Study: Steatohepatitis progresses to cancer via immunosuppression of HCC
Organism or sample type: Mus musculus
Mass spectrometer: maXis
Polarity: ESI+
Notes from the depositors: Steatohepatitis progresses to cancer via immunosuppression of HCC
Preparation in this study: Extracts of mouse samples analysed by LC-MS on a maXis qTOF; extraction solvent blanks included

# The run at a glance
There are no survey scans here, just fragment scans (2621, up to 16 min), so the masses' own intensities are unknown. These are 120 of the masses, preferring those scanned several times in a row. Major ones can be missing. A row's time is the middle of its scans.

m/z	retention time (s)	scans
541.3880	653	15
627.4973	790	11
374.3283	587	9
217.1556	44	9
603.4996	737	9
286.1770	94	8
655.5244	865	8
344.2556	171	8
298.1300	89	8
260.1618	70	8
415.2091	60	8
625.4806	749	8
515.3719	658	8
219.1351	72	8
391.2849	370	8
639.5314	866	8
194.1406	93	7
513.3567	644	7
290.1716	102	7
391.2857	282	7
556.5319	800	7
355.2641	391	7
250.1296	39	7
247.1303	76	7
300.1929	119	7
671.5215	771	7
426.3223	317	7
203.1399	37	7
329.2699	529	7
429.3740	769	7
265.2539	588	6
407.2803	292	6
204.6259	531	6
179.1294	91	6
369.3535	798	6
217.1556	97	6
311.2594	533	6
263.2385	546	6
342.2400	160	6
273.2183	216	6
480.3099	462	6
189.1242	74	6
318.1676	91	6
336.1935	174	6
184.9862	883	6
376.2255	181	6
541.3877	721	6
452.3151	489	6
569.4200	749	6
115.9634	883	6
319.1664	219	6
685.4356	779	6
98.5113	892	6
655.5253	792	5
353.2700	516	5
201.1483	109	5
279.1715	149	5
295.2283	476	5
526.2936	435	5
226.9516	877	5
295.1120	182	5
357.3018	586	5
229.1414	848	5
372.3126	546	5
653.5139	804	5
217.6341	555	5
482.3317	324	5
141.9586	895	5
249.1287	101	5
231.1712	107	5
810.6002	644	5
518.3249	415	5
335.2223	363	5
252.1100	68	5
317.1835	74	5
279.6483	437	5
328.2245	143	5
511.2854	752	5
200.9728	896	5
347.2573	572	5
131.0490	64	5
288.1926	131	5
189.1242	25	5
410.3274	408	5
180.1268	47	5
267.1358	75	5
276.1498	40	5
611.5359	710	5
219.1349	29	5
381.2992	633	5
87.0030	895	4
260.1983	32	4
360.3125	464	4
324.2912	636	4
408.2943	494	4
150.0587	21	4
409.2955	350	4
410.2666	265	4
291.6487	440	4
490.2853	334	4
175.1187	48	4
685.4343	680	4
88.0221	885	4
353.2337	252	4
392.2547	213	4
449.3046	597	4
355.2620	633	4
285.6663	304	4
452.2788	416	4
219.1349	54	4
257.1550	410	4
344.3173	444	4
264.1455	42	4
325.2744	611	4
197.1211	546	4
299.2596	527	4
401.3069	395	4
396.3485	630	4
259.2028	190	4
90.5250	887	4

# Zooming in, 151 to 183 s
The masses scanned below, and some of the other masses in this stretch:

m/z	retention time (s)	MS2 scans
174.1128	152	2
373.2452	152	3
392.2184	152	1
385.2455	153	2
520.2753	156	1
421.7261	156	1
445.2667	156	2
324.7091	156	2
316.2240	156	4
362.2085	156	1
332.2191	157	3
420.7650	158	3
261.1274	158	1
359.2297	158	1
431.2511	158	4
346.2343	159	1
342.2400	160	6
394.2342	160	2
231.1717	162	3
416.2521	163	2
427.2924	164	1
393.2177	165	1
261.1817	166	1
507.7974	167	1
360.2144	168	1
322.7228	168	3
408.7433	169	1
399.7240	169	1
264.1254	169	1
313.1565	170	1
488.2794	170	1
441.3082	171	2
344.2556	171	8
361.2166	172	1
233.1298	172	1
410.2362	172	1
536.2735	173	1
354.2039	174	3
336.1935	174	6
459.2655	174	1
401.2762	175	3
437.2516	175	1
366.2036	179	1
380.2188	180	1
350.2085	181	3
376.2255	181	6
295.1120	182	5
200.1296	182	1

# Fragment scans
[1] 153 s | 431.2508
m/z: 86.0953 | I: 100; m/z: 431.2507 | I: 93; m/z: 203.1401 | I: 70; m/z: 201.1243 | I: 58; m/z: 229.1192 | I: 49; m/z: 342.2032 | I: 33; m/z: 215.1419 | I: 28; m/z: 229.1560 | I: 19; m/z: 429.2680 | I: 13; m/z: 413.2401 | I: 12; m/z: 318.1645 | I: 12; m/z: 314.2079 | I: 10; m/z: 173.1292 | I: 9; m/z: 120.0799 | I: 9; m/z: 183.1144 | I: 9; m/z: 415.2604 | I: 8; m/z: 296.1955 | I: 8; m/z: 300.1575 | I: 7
C19H35N4O7+; most likely C19H34N4O7 as [M+H]+. No structure assigned. Estimated probability 0.98.

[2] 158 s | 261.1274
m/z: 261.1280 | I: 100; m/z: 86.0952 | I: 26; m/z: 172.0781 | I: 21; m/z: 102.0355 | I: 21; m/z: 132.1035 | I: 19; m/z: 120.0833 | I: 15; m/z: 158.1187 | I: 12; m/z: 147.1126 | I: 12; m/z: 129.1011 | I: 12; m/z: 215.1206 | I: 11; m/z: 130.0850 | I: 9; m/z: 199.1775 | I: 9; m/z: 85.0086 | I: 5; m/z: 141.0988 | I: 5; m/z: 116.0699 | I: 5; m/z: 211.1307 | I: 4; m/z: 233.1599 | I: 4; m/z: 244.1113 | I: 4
Tentative composition C11H21N2O3S+.

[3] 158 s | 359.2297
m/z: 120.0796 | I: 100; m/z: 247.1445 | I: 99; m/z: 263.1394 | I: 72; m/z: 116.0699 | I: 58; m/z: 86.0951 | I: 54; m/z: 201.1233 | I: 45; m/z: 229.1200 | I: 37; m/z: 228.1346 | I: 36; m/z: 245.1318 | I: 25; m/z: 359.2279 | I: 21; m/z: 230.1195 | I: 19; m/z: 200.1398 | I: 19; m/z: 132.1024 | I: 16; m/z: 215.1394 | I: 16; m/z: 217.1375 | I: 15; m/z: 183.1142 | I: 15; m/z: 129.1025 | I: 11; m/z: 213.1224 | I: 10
Tentative composition C16H31N4O5+. Estimated probability 0.59.

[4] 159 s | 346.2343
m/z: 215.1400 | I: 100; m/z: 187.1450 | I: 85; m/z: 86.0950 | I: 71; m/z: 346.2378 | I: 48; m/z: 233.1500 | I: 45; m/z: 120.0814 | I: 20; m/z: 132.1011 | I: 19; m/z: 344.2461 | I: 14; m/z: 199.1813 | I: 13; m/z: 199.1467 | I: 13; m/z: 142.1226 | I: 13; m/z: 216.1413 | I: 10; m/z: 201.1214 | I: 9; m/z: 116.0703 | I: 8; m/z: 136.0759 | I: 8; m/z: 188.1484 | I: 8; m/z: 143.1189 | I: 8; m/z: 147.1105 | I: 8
[M+H]+ of C16H31N3O5; a weak lead is Ile-Thr-Leu, CCC(C)C(N)C(=O)NC(C(=O)NC(CC(C)C)C(=O)O)C(C)O or something close to it. Estimated probability 0.50.

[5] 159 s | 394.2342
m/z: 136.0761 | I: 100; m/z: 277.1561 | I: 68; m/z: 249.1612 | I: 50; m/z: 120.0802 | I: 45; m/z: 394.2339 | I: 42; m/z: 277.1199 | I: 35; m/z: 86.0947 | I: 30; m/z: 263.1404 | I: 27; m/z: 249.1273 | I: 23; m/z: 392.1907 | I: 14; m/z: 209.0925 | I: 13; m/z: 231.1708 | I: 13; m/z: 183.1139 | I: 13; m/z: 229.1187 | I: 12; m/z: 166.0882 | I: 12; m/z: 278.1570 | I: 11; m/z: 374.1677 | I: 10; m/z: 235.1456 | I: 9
[M+H]+ of C20H31N3O5; a weak lead is Tyr-Val-Ile, CCC(C)C(NC(=O)C(NC(=O)C(N)Cc1ccc(O)cc1)C(C)C)C(=O)O or something close to it. Estimated probability 0.50.

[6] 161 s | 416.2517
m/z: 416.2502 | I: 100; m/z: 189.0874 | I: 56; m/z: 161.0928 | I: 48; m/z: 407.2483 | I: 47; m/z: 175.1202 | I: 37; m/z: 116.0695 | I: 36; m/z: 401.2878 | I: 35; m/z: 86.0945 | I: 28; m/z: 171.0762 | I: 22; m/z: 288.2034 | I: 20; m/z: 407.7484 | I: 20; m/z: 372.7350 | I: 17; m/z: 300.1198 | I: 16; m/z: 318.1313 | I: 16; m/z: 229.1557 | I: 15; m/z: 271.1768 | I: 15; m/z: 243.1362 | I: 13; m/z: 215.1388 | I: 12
Small ions: 171.0762 C7H11N2O3+.

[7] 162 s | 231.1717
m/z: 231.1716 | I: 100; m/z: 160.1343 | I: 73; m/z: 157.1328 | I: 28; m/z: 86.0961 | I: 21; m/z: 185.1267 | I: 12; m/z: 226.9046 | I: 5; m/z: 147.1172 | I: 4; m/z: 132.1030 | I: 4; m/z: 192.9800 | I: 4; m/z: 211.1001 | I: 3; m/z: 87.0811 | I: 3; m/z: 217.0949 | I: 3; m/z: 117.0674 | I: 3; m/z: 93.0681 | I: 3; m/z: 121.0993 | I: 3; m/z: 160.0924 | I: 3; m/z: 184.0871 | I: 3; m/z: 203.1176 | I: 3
The ion is C11H23N2O3+. This scan alone may not settle the call.

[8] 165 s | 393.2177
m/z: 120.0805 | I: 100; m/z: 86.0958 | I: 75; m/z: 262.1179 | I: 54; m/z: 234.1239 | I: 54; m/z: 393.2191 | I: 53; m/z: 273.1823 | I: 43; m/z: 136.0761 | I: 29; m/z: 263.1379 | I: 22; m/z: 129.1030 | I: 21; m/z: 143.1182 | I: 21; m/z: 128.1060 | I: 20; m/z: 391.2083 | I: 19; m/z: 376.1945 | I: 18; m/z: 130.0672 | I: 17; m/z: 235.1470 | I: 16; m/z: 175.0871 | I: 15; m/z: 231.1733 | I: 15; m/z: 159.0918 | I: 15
Tentative formulas, best first: C16H33N4O5S+ 0.23. Small ions: 143.1182 C7H15N2O+, 136.0761 C8H10NO+, 129.1030 C6H13N2O+, 120.0805 C8H10N+, 86.0958 C5H12N+.

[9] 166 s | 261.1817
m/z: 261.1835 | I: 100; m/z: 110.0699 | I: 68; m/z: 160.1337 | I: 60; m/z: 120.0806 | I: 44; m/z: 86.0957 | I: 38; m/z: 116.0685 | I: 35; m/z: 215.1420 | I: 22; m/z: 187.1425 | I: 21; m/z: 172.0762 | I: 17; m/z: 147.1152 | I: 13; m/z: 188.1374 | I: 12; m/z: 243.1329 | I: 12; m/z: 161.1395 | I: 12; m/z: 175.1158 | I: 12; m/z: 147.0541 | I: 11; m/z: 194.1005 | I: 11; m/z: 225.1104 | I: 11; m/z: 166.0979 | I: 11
Small ions: 160.1337 C8H18NO2+, 86.0957 C5H12N+.

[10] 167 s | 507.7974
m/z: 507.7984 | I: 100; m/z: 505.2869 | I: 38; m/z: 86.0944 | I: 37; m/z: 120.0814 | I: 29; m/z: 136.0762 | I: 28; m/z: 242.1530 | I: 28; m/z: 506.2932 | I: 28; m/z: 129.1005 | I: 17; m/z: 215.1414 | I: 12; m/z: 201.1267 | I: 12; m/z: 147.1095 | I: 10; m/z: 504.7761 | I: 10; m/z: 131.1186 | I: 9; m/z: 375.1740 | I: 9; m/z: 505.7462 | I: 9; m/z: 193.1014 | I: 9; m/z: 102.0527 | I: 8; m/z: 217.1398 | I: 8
Small ions: 136.0762 C8H10NO+, 131.1186 C6H15N2O+, 120.0814 C8H10N+.

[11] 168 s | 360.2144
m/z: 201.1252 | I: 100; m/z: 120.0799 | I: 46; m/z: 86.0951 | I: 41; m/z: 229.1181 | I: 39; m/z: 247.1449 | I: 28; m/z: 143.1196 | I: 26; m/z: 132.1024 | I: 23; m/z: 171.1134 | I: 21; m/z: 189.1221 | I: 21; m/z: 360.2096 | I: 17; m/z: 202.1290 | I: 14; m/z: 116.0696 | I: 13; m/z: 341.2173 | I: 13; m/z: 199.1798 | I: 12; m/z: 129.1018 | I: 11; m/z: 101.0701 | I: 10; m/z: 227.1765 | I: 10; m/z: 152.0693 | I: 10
Tentative composition C16H30N3O6+. This scan alone may not settle the call.

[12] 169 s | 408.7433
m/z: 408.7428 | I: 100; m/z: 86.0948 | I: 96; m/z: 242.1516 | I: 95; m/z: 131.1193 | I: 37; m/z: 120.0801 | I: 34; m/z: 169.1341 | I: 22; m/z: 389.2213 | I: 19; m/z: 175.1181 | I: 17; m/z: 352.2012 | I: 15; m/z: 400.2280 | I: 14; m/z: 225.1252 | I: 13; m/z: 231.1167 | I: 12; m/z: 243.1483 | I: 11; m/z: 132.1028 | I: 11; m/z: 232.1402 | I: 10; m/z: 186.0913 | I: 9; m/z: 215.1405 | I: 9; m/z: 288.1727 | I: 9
Small ions: 169.1341 C9H17N2O+, 132.1028 C6H14NO2+, 120.0801 C8H10N+.

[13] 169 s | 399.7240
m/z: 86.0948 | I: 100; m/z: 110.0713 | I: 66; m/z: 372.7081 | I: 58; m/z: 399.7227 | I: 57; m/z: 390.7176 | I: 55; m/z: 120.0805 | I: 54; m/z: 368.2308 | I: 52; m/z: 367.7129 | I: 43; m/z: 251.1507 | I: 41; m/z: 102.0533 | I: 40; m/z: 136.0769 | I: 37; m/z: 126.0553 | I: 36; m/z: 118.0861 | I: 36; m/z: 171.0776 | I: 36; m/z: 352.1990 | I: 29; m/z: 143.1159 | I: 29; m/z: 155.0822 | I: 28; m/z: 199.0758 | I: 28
Small ions: 126.0553 C6H8NO2+, 120.0805 C8H10N+, 118.0861 C5H12NO2+.

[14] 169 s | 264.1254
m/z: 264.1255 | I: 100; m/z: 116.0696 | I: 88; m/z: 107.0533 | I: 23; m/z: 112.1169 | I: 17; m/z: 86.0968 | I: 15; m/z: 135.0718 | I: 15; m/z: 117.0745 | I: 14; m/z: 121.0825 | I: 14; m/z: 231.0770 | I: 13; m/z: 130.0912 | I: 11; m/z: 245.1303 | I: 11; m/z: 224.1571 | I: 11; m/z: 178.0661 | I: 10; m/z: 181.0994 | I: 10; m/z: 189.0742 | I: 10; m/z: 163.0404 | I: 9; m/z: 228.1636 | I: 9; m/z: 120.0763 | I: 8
Tentative formulas, best first: C14H18NO4+ 0.29. Small ions: 116.0696 C5H10NO2+, 86.0968 C5H12N+.

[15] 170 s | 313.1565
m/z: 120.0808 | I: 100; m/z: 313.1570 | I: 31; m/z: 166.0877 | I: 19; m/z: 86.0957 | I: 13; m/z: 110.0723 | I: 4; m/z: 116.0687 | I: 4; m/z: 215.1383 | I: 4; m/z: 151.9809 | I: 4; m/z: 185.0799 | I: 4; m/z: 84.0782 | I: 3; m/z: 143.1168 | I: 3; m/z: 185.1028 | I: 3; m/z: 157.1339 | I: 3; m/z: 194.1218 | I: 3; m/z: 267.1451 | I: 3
[M+H]+ of C18H20N2O3; a weak lead is Phe-Phe, NC(Cc1ccccc1)C(=O)NC(Cc1ccccc1)C(=O)O or something close to it. This scan alone may not settle the call. Estimated probability 0.54.

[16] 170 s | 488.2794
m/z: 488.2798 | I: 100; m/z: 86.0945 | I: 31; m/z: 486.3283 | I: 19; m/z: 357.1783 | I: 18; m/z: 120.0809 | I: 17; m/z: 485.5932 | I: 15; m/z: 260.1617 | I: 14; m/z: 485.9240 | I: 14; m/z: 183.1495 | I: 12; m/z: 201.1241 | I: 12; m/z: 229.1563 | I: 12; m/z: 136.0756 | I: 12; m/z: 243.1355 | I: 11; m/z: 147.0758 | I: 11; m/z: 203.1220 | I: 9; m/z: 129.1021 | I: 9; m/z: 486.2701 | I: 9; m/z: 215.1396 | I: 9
Small ions: 147.0758 C5H11N2O3+, 120.0809 C8H10N+.

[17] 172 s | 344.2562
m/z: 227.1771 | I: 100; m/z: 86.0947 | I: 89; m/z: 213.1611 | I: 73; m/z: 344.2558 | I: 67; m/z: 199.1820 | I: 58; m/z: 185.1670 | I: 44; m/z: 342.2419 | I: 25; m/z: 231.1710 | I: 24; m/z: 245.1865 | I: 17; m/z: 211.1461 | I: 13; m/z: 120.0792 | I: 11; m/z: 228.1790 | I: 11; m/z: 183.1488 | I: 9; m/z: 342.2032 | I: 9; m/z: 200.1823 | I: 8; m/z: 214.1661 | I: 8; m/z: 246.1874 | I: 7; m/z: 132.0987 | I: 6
The ion is C17H34N3O4+. This scan alone may not settle the call.

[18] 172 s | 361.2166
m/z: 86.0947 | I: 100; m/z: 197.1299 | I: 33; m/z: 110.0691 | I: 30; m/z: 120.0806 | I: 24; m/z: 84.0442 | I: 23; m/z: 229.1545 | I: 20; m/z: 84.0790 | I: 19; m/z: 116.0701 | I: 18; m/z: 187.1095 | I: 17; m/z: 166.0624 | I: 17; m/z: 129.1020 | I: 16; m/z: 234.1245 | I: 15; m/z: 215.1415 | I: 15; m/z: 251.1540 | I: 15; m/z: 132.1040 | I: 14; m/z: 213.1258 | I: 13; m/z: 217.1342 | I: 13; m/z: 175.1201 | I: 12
Tentative composition C16H30N3O6+. What was isolated is the M+1 isotope of that ion.

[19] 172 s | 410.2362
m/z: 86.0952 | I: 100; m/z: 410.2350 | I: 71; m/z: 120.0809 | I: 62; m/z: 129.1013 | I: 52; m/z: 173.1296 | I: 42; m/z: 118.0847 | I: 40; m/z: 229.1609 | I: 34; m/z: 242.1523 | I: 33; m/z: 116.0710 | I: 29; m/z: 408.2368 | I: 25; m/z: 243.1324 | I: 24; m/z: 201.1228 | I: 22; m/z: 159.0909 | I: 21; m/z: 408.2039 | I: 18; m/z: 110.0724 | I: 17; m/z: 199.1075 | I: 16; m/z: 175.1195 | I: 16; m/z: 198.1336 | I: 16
Small ions: 159.0909 C10H11N2+, 120.0809 C8H10N+, 116.0710 C5H10NO2+.

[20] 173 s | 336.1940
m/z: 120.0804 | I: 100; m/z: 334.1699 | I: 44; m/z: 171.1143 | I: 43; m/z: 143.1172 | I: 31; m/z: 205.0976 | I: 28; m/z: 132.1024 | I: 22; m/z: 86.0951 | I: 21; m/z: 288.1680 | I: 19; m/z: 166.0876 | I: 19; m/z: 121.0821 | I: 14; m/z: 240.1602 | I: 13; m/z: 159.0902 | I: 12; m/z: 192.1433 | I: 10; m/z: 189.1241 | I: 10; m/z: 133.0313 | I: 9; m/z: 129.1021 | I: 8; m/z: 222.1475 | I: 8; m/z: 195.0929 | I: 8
[M+H]+ of C17H25N3O4; a weak lead is Gly-Leu-Phe, CC(C)CC(NC(=O)CN)C(=O)NC(Cc1ccccc1)C(=O)O or something close to it. This scan alone may not settle the call. Estimated probability 0.51.

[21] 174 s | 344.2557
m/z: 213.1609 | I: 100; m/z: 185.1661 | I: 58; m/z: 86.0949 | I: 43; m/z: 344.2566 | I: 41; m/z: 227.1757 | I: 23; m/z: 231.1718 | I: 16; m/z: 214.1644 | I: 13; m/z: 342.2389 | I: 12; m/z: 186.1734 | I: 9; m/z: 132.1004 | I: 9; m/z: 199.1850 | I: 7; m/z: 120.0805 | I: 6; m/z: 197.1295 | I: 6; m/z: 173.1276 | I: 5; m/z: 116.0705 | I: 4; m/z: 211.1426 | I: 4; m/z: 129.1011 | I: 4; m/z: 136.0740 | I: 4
[M+H]+ of C17H33N3O4; a weak lead is Ile-Val-Leu, CCC(C)C(N)C(=O)NC(C(=O)NC(CC(C)C)C(=O)O)C(C)C or something close to it. Estimated probability 0.51.

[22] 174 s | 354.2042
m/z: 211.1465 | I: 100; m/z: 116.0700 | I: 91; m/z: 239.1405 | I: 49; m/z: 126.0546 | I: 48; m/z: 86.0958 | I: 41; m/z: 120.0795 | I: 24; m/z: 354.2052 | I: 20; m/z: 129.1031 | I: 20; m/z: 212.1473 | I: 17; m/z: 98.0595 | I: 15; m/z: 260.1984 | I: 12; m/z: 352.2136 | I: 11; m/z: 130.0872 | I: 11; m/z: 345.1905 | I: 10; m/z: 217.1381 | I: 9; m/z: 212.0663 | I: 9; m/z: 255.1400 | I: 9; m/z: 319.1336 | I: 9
C17H28N3O5+; most likely C17H27N3O5 as [M+H]+. No structure assigned. Estimated probability 0.90.
Ranked candidates for C17H27N3O5 [M+H]+: CCC(C)C(NC(=O)C1CCCN1C=O)C(=O)N1CCCC1C(=O)O (in silico) 12%; CC(C)CC(NC(=O)C1CCCN1C=O)C(=O)N1CCCC1C(=O)O (in silico) 6%; none of these 82%

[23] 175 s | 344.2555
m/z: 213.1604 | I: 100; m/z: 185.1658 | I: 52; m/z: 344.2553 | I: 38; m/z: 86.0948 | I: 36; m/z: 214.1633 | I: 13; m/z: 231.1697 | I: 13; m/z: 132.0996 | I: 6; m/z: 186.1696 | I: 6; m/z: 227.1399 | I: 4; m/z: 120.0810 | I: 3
[M+H]+ of C17H33N3O4; a weak lead is Ile-Val-Leu, CCC(C)C(N)C(=O)NC(C(=O)NC(CC(C)C)C(=O)O)C(C)C or something close to it. Estimated probability 0.51.

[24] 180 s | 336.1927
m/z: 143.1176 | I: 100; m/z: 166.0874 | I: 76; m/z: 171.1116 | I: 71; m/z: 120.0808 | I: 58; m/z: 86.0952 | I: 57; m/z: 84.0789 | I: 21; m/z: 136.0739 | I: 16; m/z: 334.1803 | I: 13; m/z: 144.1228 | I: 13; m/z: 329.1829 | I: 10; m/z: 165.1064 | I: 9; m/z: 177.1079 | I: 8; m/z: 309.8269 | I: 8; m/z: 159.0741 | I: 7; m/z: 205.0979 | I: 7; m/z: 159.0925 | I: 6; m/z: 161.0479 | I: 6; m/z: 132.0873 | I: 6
The ion is C17H26N3O4+. This scan alone may not settle the call.

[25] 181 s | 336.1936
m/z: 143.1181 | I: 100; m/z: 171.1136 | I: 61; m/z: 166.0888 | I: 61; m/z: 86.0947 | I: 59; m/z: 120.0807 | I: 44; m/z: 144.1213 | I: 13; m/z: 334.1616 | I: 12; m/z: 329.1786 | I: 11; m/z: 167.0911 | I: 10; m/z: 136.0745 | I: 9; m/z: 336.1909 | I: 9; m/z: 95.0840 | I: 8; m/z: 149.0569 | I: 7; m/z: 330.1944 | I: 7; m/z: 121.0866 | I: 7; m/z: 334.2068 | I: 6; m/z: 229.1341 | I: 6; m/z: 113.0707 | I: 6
C17H26N3O4+; most likely C17H25N3O4 as [M+H]+. No structure assigned. This scan alone may not settle the call. Estimated probability 0.76.
Ranked candidates for C17H25N3O4 [M+H]+: Gly-Leu-Phe, CC(C)CC(NC(=O)CN)C(=O)NC(Cc1ccccc1)C(=O)O 18%; Leu-Gly-Phe, CC(C)CC(N)C(=O)NCC(=O)NC(Cc1ccccc1)C(=O)O 11%; Ile-Gly-Phe, CCC(C)C(N)C(=O)NCC(=O)NC(Cc1ccccc1)C(=O)O 3%; Gly-Ile-Phe, CCC(C)C(NC(=O)CN)C(=O)NC(Cc1ccccc1)C(=O)O 3%; none of these 65%

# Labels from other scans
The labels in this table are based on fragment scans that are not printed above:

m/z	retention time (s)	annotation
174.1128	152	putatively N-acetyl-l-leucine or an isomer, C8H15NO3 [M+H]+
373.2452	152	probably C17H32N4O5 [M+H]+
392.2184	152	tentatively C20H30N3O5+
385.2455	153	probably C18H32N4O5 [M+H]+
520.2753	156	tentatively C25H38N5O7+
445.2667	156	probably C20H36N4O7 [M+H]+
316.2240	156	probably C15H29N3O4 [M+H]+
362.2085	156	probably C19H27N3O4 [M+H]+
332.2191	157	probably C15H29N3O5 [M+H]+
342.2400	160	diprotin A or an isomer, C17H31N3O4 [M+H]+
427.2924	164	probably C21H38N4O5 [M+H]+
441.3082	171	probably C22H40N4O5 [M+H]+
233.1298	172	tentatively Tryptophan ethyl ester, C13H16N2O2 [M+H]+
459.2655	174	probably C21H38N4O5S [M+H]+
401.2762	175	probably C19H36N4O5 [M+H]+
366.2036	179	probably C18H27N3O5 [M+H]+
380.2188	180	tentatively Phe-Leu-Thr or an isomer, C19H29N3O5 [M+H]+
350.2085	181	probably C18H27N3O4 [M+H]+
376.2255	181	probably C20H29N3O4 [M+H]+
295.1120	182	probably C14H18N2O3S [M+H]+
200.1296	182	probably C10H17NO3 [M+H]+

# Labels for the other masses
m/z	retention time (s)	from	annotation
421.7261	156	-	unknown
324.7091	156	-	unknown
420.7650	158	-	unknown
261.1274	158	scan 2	tentatively C11H21N2O3S+
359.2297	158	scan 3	tentatively C16H31N4O5+
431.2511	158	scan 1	probably C19H34N4O7 [M+H]+
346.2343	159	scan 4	tentatively Ile-Thr-Leu or an isomer, C16H31N3O5 [M+H]+
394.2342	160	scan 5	tentatively Tyr-Val-Ile or an isomer, C20H31N3O5 [M+H]+
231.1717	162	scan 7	probably C11H23N2O3+
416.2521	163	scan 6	unknown
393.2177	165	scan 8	unknown
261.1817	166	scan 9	unknown
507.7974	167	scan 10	unknown
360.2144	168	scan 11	tentatively C16H30N3O6+
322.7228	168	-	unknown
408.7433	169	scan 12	unknown
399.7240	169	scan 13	unknown
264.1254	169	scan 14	unknown
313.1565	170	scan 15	tentatively Phe-Phe or an isomer, C18H20N2O3 [M+H]+
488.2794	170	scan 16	unknown
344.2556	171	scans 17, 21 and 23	tentatively Ile-Val-Leu or an isomer, C17H33N3O4 [M+H]+
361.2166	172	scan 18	perhaps an isotope peak of C16H30N3O6+
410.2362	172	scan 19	unknown
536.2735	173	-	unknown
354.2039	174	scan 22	probably C17H27N3O5 [M+H]+
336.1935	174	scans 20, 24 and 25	tentatively Gly-Leu-Phe or an isomer, C17H25N3O4 [M+H]+
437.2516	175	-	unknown